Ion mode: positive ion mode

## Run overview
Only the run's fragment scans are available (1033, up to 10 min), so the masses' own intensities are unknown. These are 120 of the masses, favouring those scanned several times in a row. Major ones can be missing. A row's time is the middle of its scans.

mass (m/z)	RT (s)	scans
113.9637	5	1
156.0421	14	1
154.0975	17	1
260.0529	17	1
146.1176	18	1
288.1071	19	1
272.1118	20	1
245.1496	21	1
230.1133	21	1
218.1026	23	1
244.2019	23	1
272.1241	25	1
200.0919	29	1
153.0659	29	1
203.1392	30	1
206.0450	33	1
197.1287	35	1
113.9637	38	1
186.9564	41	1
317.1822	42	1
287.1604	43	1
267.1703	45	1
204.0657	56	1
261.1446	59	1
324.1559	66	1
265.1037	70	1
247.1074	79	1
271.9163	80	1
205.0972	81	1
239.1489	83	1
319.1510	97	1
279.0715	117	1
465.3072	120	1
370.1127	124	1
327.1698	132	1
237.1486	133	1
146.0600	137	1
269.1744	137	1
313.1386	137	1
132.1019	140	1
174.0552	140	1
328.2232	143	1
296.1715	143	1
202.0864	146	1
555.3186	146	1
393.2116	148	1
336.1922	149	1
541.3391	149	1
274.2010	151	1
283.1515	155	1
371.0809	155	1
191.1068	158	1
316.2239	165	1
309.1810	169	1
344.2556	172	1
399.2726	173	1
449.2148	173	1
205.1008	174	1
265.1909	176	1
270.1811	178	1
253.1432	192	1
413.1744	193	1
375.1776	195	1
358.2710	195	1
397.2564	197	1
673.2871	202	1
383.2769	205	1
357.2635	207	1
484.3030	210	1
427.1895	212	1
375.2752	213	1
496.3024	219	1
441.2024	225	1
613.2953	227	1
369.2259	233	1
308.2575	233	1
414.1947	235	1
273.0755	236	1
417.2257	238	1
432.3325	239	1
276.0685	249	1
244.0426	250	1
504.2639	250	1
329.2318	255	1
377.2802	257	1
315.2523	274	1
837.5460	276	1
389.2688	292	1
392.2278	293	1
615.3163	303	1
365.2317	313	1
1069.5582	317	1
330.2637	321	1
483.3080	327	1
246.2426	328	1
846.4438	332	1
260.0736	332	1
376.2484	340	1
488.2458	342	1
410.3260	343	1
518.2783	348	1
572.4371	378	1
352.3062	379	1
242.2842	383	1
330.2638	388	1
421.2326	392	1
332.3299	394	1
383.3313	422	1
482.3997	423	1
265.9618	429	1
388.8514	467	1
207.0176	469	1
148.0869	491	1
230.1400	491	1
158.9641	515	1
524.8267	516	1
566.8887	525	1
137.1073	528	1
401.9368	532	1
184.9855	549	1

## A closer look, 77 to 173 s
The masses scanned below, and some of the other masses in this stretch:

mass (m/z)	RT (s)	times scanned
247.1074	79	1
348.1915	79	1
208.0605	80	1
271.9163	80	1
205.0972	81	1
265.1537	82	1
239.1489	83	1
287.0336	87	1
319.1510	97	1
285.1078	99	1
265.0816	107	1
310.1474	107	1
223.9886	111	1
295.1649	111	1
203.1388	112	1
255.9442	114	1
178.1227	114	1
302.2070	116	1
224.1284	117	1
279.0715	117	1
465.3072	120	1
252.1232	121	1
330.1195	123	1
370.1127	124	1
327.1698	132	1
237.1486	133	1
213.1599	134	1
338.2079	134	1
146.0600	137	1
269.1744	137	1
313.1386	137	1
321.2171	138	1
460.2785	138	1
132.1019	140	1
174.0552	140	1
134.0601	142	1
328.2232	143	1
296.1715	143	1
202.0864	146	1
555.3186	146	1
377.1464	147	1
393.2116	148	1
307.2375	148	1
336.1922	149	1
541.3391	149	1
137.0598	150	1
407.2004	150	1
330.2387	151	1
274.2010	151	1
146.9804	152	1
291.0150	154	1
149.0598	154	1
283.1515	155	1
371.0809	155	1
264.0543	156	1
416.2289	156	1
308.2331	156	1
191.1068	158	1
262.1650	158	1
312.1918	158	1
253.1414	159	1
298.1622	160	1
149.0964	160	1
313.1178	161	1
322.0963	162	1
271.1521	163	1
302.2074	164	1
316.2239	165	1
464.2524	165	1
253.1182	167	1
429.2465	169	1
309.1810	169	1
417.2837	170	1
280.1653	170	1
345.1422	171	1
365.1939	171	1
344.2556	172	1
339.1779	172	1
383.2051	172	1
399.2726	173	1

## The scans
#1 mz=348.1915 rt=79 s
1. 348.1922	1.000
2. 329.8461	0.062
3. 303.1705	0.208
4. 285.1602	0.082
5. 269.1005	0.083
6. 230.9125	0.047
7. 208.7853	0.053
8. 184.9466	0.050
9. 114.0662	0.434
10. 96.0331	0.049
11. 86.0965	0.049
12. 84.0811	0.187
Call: Best ion formula, uncertain: C18H26N3O4+. This ion alone may not settle the call.
Fragment ions:
  84.0811 C5H10N+
  86.0965 C5H12N+
  114.0662 C4H8N3O+
  285.1602 C17H21N2O2+ (CH5NO2 lost)
  303.1705 C17H23N2O3+ (CH3NO lost)
  348.1922 C18H26N3O4+ precursor

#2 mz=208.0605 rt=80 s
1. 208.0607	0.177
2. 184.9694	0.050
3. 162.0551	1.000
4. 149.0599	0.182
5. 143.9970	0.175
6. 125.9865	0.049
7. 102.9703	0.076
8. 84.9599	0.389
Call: Likely calcium adduct ion: CaC4H14N3O4+.

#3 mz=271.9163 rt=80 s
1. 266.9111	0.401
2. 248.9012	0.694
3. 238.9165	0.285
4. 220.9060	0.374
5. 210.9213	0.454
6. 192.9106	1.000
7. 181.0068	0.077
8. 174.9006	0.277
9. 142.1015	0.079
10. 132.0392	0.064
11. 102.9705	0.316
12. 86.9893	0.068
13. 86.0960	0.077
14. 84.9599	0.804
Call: Reads as inorganic or metal-containing ion.

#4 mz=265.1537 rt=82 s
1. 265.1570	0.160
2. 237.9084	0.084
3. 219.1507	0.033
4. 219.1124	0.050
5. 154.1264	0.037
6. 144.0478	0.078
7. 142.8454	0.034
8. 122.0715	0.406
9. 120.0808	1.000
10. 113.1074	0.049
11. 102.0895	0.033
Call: By mass alone: 120.0808 C8H10N+. Often a marker: 120.0808 (phenylalanine immonium); isomers are possible.

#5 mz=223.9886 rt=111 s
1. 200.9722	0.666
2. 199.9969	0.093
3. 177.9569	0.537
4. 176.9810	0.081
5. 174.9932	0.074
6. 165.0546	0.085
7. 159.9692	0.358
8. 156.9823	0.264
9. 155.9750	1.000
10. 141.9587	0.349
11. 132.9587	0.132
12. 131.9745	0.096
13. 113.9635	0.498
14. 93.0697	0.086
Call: Reads as inorganic or metal-containing ion.

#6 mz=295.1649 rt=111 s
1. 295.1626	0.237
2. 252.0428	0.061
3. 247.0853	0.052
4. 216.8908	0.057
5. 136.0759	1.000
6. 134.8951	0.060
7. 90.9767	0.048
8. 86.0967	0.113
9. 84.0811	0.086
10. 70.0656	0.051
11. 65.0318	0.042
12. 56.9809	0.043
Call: Likely H-Tyr-Ile-OH, CCC(C)C(NC(=O)C(N)Cc1ccc(O)cc1)C(=O)O or a close isomer (C15H22N2O4, [M+H]+). Likely class: Carboxylic acids and derivatives.
Possible structures for C15H22N2O4 [M+H]+ (probability):
  H-Tyr-Ile-OH, CCC(C)C(NC(=O)C(N)Cc1ccc(O)cc1)C(=O)O (0.15)
  H-Tyr-Leu-OH, CC(C)CC(NC(=O)C(N)Cc1ccc(O)cc1)C(=O)O (0.09)
  not listed (0.76)
Fragment ions:
  70.0656 C4H8N+
  84.0811 C5H10N+
  86.0967 C5H12N+
  136.0759 C8H10NO+
  295.1626 C15H23N2O4+ precursor

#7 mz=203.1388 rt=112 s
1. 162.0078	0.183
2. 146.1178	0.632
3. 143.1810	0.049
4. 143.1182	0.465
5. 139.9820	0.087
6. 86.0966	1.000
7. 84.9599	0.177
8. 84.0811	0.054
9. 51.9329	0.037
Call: [M+H]+ of C9H18N2O3; a weak lead is methyl (2S)-2-[(2-aminoacetyl)amino]-4-methylpentanoate, COC(=O)C(CC(C)C)NC(=O)CN or something close to it. Likely class: Carboxylic acids and derivatives.
Fragment ions:
  84.0811 C5H10N+
  86.0966 C5H12N+
  143.1182 C7H15N2O+ (C2H4O2 lost)
  146.1178 C7H16NO2+ (C2H3NO lost)

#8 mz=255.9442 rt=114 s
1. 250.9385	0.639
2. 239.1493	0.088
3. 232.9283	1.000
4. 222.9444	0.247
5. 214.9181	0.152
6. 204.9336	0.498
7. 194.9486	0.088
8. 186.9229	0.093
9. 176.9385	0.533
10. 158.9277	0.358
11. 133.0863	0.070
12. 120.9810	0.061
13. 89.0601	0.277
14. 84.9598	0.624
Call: Reads as inorganic or metal-containing ion.

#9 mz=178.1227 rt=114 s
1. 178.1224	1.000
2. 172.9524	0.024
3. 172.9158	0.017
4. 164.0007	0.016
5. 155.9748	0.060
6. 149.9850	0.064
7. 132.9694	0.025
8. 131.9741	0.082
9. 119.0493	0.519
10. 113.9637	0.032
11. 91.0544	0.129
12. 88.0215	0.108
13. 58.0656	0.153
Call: Composition C11H16NO+; not identified further. This scan alone may not settle the call.
Fragment ions:
  58.0656 C3H8N+
  91.0544 C7H7+ (C4H9NO lost)
  119.0493 C8H7O+ (C3H9N lost)
  178.1224 C11H16NO+ precursor

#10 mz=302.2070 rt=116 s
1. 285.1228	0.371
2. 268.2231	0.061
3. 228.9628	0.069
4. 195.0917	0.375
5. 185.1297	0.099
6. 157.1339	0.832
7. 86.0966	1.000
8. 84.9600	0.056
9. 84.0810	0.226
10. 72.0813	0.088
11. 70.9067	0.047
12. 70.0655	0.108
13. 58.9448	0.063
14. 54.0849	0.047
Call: C14H28N3O4+; most likely C14H27N3O4 as [M+H]+. No structure assigned. This scan alone may not settle the call.
Possible structures for C14H27N3O4 [M+H]+ (probability):
  Gly-Ile-Ile, CCC(C)C(NC(=O)C(NC(=O)CN)C(C)CC)C(=O)O (0.15)
  Gly-Leu-Ile, CCC(C)C(NC(=O)C(CC(C)C)NC(=O)CN)C(=O)O (0.04)
  Gly-Ile-Leu, CCC(C)C(NC(=O)CN)C(=O)NC(CC(C)C)C(=O)O (0.04)
  not listed (0.77)
Fragment ions:
  70.0655 C4H8N+
  72.0813 C4H10N+
  84.0810 C5H10N+
  86.0966 C5H12N+
  157.1339 C8H17N2O+

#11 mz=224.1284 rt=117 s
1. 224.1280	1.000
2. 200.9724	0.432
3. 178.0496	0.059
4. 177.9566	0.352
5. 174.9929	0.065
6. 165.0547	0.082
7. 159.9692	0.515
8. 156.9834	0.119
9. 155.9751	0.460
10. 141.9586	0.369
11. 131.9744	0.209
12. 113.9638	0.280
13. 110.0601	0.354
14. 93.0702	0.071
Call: Best ion formula, uncertain: C12H18NO3+. This scan alone may not settle the call. Much of the strong signal is not assigned to this ion.

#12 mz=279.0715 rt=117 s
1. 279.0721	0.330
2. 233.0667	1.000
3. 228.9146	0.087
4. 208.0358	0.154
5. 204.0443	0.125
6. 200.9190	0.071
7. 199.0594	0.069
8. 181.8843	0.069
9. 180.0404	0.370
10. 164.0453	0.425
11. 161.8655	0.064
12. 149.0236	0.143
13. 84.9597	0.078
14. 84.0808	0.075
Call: C11H11N4O5+; most likely C11H10N4O5 as [M+H]+. No structure assigned. Likely class: Carboxylic acids and derivatives.
Possible structures for C11H10N4O5 [M+H]+ (probability):
  CC(NC(=O)c1ccc2c(=O)[nH]c(=O)[nH]c2n1)C(=O)O (in silico) (0.13)
  not listed (0.87)
Fragment ions:
  149.0236 C8H5O3+
  164.0453 C7H6N3O2+
  180.0404 C7H6N3O3+ (C4H5NO2 lost)
  208.0358 C8H6N3O4+ (C3H5NO lost)
  233.0667 C10H9N4O3+ (CH2O2 lost)
  279.0721 C11H11N4O5+ precursor

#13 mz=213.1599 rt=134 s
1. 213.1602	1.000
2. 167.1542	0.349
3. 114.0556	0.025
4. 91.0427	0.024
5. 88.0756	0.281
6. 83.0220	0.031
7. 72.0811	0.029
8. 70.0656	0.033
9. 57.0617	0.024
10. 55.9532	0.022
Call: Composition C11H21N2O2+; not identified further. Likely class: Carboxylic acids and derivatives.
Fragment ions:
  70.0656 C4H8N+
  72.0811 C4H10N+
  88.0756 C4H10NO+
  114.0556 C5H8NO2+ (C6H13N lost)
  167.1542 C10H19N2+ (CH2O2 lost)
  213.1602 C11H21N2O2+ precursor

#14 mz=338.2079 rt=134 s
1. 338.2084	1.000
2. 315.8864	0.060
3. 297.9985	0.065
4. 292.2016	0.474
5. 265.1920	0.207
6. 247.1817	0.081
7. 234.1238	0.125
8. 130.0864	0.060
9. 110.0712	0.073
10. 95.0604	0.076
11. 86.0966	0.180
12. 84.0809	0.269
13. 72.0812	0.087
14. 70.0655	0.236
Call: Best ion formula, uncertain: C17H28N3O4+.
Fragment ions:
  70.0655 C4H8N+
  72.0812 C4H10N+
  84.0809 C5H10N+
  86.0966 C5H12N+
  95.0604 C5H7N2+
  110.0712 C5H8N3+
  130.0864 C6H12NO2+
  234.1238 C12H16N3O2+
  247.1817 C15H23N2O+ (C2H5NO3 lost)
  265.1920 C15H25N2O2+ (C2H3NO2 lost)
  292.2016 C16H26N3O2+ (CH2O2 lost)
  338.2084 C17H28N3O4+ precursor

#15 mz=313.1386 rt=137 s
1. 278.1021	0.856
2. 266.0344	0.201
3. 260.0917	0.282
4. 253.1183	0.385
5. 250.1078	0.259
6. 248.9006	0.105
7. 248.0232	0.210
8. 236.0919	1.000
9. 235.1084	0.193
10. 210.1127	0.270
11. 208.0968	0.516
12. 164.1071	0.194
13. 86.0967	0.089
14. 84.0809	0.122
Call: Composition C14H21N2O6+; not identified further. Likely class: Carboxylic acids and derivatives.
Fragment ions:
  84.0809 C5H10N+
  86.0967 C5H12N+
  164.1071 C10H14NO+
  208.0968 C11H14NO3+
  210.1127 C11H16NO3+
  235.1084 C12H15N2O3+ (C2H6O3 lost)
  236.0919 C12H14NO4+ (C2H7NO2 lost)
  250.1078 C13H16NO4+ (CH5NO2 lost)
  253.1183 C12H17N2O4+ (C2H4O2 lost)
  260.0917 C14H14NO4+ (2 H2O + NH3 lost)
  278.1021 C14H16NO5+ (H2O + NH3 lost)

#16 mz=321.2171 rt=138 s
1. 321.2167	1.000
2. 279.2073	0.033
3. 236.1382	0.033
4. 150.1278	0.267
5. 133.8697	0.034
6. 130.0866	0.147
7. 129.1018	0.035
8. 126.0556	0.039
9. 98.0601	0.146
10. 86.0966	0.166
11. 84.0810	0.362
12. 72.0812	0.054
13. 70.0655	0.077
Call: Best ion formula, uncertain: C18H29N2O3+.
Fragment ions:
  70.0655 C4H8N+
  72.0812 C4H10N+
  84.0810 C5H10N+
  86.0966 C5H12N+
  98.0601 C5H8NO+
  126.0556 C6H8NO2+
  129.1018 C6H13N2O+
  130.0866 C6H12NO2+
  150.1278 C10H16N+
  279.2073 C16H27N2O2+ (C2H2O lost)
  321.2167 C18H29N2O3+ precursor

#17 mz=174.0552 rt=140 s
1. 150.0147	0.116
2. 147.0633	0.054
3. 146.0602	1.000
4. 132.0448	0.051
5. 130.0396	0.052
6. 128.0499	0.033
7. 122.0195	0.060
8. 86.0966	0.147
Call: Composition C10H8NO2+; not identified further.
Possible structures (probability):
  N-Phenylmaleimide, O=C1C=CC(=O)N1c1ccccc1 as [M+H]+ (0.09)
  (2-oxo-2,3-dihydro-1H-indol-3-yl)acetic acid, O=C(O)CC1C(O)=Nc2ccccc21 as [M+H-H2O]+ (0.06)
  not listed (0.85)
Fragment ions:
  132.0448 C8H6NO+ (C2H2O lost)
  146.0602 C9H8NO+ (CO lost)

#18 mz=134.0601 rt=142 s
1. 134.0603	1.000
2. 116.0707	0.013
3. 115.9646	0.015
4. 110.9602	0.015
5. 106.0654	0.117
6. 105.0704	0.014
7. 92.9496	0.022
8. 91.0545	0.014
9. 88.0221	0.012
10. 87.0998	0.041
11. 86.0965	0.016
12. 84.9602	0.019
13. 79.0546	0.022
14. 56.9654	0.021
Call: C8H8NO+; most likely C8H7NO as [M+H]+. No structure assigned.

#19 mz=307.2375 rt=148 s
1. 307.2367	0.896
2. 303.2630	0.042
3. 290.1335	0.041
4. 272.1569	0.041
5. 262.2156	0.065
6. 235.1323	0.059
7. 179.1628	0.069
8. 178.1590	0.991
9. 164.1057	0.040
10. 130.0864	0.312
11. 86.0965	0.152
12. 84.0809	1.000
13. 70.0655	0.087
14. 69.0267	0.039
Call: Composition C18H31N2O2+; not identified further. Likely class: Carboxylic acids and derivatives.
Fragment ions:
  70.0655 C4H8N+
  84.0809 C5H10N+
  86.0965 C5H12N+
  130.0864 C6H12NO2+
  178.1590 C12H20N+
  262.2156 C17H28NO+ (CH3NO lost)
  307.2367 C18H31N2O2+ precursor

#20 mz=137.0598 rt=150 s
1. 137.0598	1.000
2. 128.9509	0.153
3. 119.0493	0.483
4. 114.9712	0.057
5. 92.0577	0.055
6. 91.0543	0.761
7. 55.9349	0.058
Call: Composition C8H9O2+; not identified further. May be an in-source fragment.
Fragment ions:
  91.0543 C7H7+ (CH2O2 lost)
  119.0493 C8H7O+ (H2O lost)
  137.0598 C8H9O2+ precursor

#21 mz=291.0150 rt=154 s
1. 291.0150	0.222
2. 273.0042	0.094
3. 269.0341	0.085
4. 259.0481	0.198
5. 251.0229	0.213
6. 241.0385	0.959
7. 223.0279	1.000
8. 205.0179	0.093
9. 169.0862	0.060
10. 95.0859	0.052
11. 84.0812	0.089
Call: By mass alone: 84.0812 C5H10N+.

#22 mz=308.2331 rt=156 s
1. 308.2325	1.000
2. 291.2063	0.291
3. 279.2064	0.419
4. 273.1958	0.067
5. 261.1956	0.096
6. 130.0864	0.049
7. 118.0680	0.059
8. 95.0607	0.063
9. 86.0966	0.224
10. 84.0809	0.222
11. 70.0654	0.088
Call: Best ion formula, uncertain: C17H30N3O2+.
Fragment ions:
  70.0654 C4H8N+
  84.0809 C5H10N+
  86.0966 C5H12N+
  95.0607 C5H7N2+
  130.0864 C6H12NO2+
  261.1956 C16H25N2O+ (CH5NO lost)
  273.1958 C17H25N2O+ (H2O + NH3 lost)
  279.2064 C16H27N2O2+ (CH3N lost)
  291.2063 C17H27N2O2+ (NH3 lost)
  308.2325 C17H30N3O2+ precursor

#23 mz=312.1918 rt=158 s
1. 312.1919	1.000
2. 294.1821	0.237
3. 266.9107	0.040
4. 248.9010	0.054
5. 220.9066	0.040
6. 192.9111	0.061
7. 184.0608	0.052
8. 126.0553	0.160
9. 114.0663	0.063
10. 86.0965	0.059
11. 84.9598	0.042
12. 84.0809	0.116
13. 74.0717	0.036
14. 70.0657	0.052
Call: Best ion formula, uncertain: C15H26N3O4+.
Fragment ions:
  70.0657 C4H8N+
  84.0809 C5H10N+
  86.0965 C5H12N+
  114.0663 C4H8N3O+
  126.0553 C6H8NO2+
  184.0608 C8H10NO4+
  294.1821 C15H24N3O3+ (H2O lost)
  312.1919 C15H26N3O4+ precursor

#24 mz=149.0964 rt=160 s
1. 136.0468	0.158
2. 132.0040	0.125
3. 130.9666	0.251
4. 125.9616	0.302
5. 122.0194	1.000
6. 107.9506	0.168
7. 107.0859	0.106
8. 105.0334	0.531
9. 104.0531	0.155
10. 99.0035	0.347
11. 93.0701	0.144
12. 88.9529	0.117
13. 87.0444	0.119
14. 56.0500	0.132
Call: Best ion formula, uncertain: C10H13O+. Much of the strong signal is not assigned to this ion.

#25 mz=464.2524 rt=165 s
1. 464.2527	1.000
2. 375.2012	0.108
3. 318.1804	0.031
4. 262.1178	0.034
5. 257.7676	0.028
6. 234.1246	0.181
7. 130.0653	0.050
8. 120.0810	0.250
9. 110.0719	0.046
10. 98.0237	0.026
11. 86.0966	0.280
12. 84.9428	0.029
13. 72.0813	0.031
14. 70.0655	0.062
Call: C25H35N3NaO4+; most likely C25H35N3O4 as [M+Na]+. No structure assigned. Likely class: Phenols. This ion alone may not settle the call.
Fragment ions:
  70.0655 C4H8N+
  72.0813 C4H10N+
  86.0966 C5H12N+
  98.0237 C4H4NO2+
  110.0719 C5H8N3+
  120.0810 C8H10N+
  130.0653 C9H8N+
  464.2527 C25H35N3NaO4+ precursor

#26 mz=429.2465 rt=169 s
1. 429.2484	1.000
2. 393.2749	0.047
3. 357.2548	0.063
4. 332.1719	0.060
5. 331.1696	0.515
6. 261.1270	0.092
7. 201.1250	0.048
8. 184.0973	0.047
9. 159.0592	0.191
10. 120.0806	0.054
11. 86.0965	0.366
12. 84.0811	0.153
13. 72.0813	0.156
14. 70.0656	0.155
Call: By mass alone: 120.0806 C8H10N+, 86.0965 C5H12N+, 84.0811 C5H10N+, 72.0813 C4H10N+, 70.0656 C4H8N+. Often a marker: 86.0965 (leucine or isoleucine immonium), 84.0811 (lysine or pipecolate immonium), 70.0656 (proline immonium); isomers are possible.

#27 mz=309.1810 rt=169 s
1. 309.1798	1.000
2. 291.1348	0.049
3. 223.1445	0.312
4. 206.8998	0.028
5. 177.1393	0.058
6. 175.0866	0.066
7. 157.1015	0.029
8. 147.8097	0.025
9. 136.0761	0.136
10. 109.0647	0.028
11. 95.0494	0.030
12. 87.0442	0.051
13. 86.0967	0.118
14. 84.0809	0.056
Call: C16H25N2O4+; most likely C16H24N2O4 as [M+H]+. No structure assigned. Likely class: Carboxylic acids and derivatives.
Fragment ions:
  84.0809 C5H10N+
  86.0967 C5H12N+
  87.0442 C4H7O2+
  95.0494 C6H7O+
  109.0647 C7H9O+
  136.0761 C8H10NO+
  157.1015 C12H13+
  175.0866 C10H11N2O+
  177.1393 C11H17N2+
  223.1445 C12H19N2O2+ (C4H6O2 lost)
  309.1798 C16H25N2O4+ precursor

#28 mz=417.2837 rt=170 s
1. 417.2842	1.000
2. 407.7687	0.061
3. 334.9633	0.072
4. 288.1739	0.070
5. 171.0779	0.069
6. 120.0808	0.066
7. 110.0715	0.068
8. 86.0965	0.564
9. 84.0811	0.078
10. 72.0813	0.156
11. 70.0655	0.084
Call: By mass alone: 120.0808 C8H10N+, 110.0715 C5H8N3+, 86.0965 C5H12N+, 84.0811 C5H10N+, 72.0813 C4H10N+, 70.0655 C4H8N+. Often a marker: 86.0965 (leucine or isoleucine immonium); isomers are possible.

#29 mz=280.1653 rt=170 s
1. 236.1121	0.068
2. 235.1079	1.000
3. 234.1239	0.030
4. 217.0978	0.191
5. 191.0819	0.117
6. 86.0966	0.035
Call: Best ion formula, uncertain: C14H22N3O3+.
Fragment ions:
  191.0819 C10H11N2O2+ (C4H11NO lost)
  217.0978 C12H13N2O2+
  235.1079 C12H15N2O3+ (C2H7N lost)

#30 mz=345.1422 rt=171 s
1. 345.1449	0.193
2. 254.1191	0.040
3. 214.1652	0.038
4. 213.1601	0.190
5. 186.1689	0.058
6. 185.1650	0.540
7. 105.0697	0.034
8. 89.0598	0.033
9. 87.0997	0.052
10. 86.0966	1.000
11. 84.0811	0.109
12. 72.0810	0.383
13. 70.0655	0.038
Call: Best ion formula, uncertain: C16H22N2NaO5+. This ion alone may not settle the call.
Fragment ions:
  72.0810 C4H10N+
  84.0811 C5H10N+
  86.0966 C5H12N+
  254.1191 C16H16NO2+
  345.1449 C16H22N2NaO5+ precursor

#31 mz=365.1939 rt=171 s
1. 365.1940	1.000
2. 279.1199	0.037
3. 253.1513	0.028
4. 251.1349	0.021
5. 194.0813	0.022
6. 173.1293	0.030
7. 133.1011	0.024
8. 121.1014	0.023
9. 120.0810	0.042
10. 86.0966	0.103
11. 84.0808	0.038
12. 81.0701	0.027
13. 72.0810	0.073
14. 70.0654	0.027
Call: Best ion formula, uncertain: C15H29N2O8+. The call may need more than this one scan.
Fragment ions:
  70.0654 C4H8N+
  72.0810 C4H10N+
  81.0701 C6H9+
  84.0808 C5H10N+
  86.0966 C5H12N+
  120.0810 C8H10N+
  121.1014 C9H13+
  133.1011 C10H13+
  173.1293 C8H17N2O2+
  194.0813 C10H12NO3+
  279.1199 C10H19N2O7+ (C5H10O lost)
  365.1940 C15H29N2O8+ precursor

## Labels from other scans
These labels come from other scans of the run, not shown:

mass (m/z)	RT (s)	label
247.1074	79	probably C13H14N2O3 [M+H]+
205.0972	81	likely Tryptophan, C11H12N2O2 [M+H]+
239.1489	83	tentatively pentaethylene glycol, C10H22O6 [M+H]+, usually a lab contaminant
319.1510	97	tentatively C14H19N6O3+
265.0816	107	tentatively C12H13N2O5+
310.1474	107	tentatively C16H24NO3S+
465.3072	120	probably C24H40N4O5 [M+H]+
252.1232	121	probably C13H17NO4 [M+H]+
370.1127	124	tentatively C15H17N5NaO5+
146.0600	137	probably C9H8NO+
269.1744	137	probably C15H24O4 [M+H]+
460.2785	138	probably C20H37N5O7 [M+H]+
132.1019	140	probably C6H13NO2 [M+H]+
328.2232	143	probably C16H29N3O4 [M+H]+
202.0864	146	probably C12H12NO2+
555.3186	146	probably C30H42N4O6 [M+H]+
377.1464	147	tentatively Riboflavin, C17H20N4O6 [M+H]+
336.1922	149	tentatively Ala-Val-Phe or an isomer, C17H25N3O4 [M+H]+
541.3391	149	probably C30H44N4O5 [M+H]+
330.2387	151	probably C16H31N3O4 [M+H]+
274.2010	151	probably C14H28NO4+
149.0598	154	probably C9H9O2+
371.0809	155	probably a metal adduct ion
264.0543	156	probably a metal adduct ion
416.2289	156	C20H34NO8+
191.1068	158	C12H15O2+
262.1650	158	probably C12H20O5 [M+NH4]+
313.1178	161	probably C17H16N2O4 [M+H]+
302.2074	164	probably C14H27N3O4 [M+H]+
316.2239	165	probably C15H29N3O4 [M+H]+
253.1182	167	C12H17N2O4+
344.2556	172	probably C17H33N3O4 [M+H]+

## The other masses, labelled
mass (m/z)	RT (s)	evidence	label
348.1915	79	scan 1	tentatively C18H26N3O4+
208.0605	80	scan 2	probably a calcium adduct ion
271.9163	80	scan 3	probably an inorganic or metal-containing ion
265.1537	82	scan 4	unknown
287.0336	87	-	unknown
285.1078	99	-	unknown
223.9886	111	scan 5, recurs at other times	probably an inorganic or metal-containing ion (perhaps background, or a peak's tail)
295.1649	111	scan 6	likely H-Tyr-Ile-OH or an isomer, C15H22N2O4 [M+H]+
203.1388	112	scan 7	tentatively methyl (2S)-2-[(2-aminoacetyl)amino]-4-methylpentanoate or an isomer, C9H18N2O3 [M+H]+
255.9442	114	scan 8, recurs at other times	probably an inorganic or metal-containing ion (perhaps background, or a peak's tail)
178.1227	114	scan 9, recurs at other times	probably C11H16NO+ (perhaps background, or a peak's tail)
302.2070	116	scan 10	probably C14H27N3O4 [M+H]+
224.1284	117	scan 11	tentatively C12H18NO3+ (the spectrum may be mixed)
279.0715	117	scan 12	probably C11H10N4O5 [M+H]+
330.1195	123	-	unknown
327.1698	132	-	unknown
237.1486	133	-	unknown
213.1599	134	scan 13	C11H21N2O2+
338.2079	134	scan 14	tentatively C17H28N3O4+
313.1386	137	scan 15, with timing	C14H21N2O6+, though it may just be [M+2Na-H]+ of the molecule that gives 269.1744 (C15H24O4)
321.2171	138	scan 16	tentatively C18H29N2O3+
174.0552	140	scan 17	C10H8NO2+
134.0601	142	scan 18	probably C8H7NO [M+H]+
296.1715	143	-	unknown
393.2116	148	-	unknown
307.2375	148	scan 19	C18H31N2O2+
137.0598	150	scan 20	C8H9O2+
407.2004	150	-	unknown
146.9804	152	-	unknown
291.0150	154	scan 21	unknown
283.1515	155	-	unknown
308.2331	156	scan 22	tentatively C17H30N3O2+
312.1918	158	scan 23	tentatively C15H26N3O4+
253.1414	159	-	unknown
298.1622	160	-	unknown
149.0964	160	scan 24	tentatively C10H13O+ (the spectrum may be mixed)
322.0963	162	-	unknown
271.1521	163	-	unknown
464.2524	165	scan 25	probably C25H35N3O4 [M+Na]+
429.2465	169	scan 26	unknown
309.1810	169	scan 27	probably C16H24N2O4 [M+H]+
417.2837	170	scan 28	unknown
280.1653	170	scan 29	tentatively C14H22N3O3+
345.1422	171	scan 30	tentatively C16H22N2NaO5+
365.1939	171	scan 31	tentatively C15H29N2O8+
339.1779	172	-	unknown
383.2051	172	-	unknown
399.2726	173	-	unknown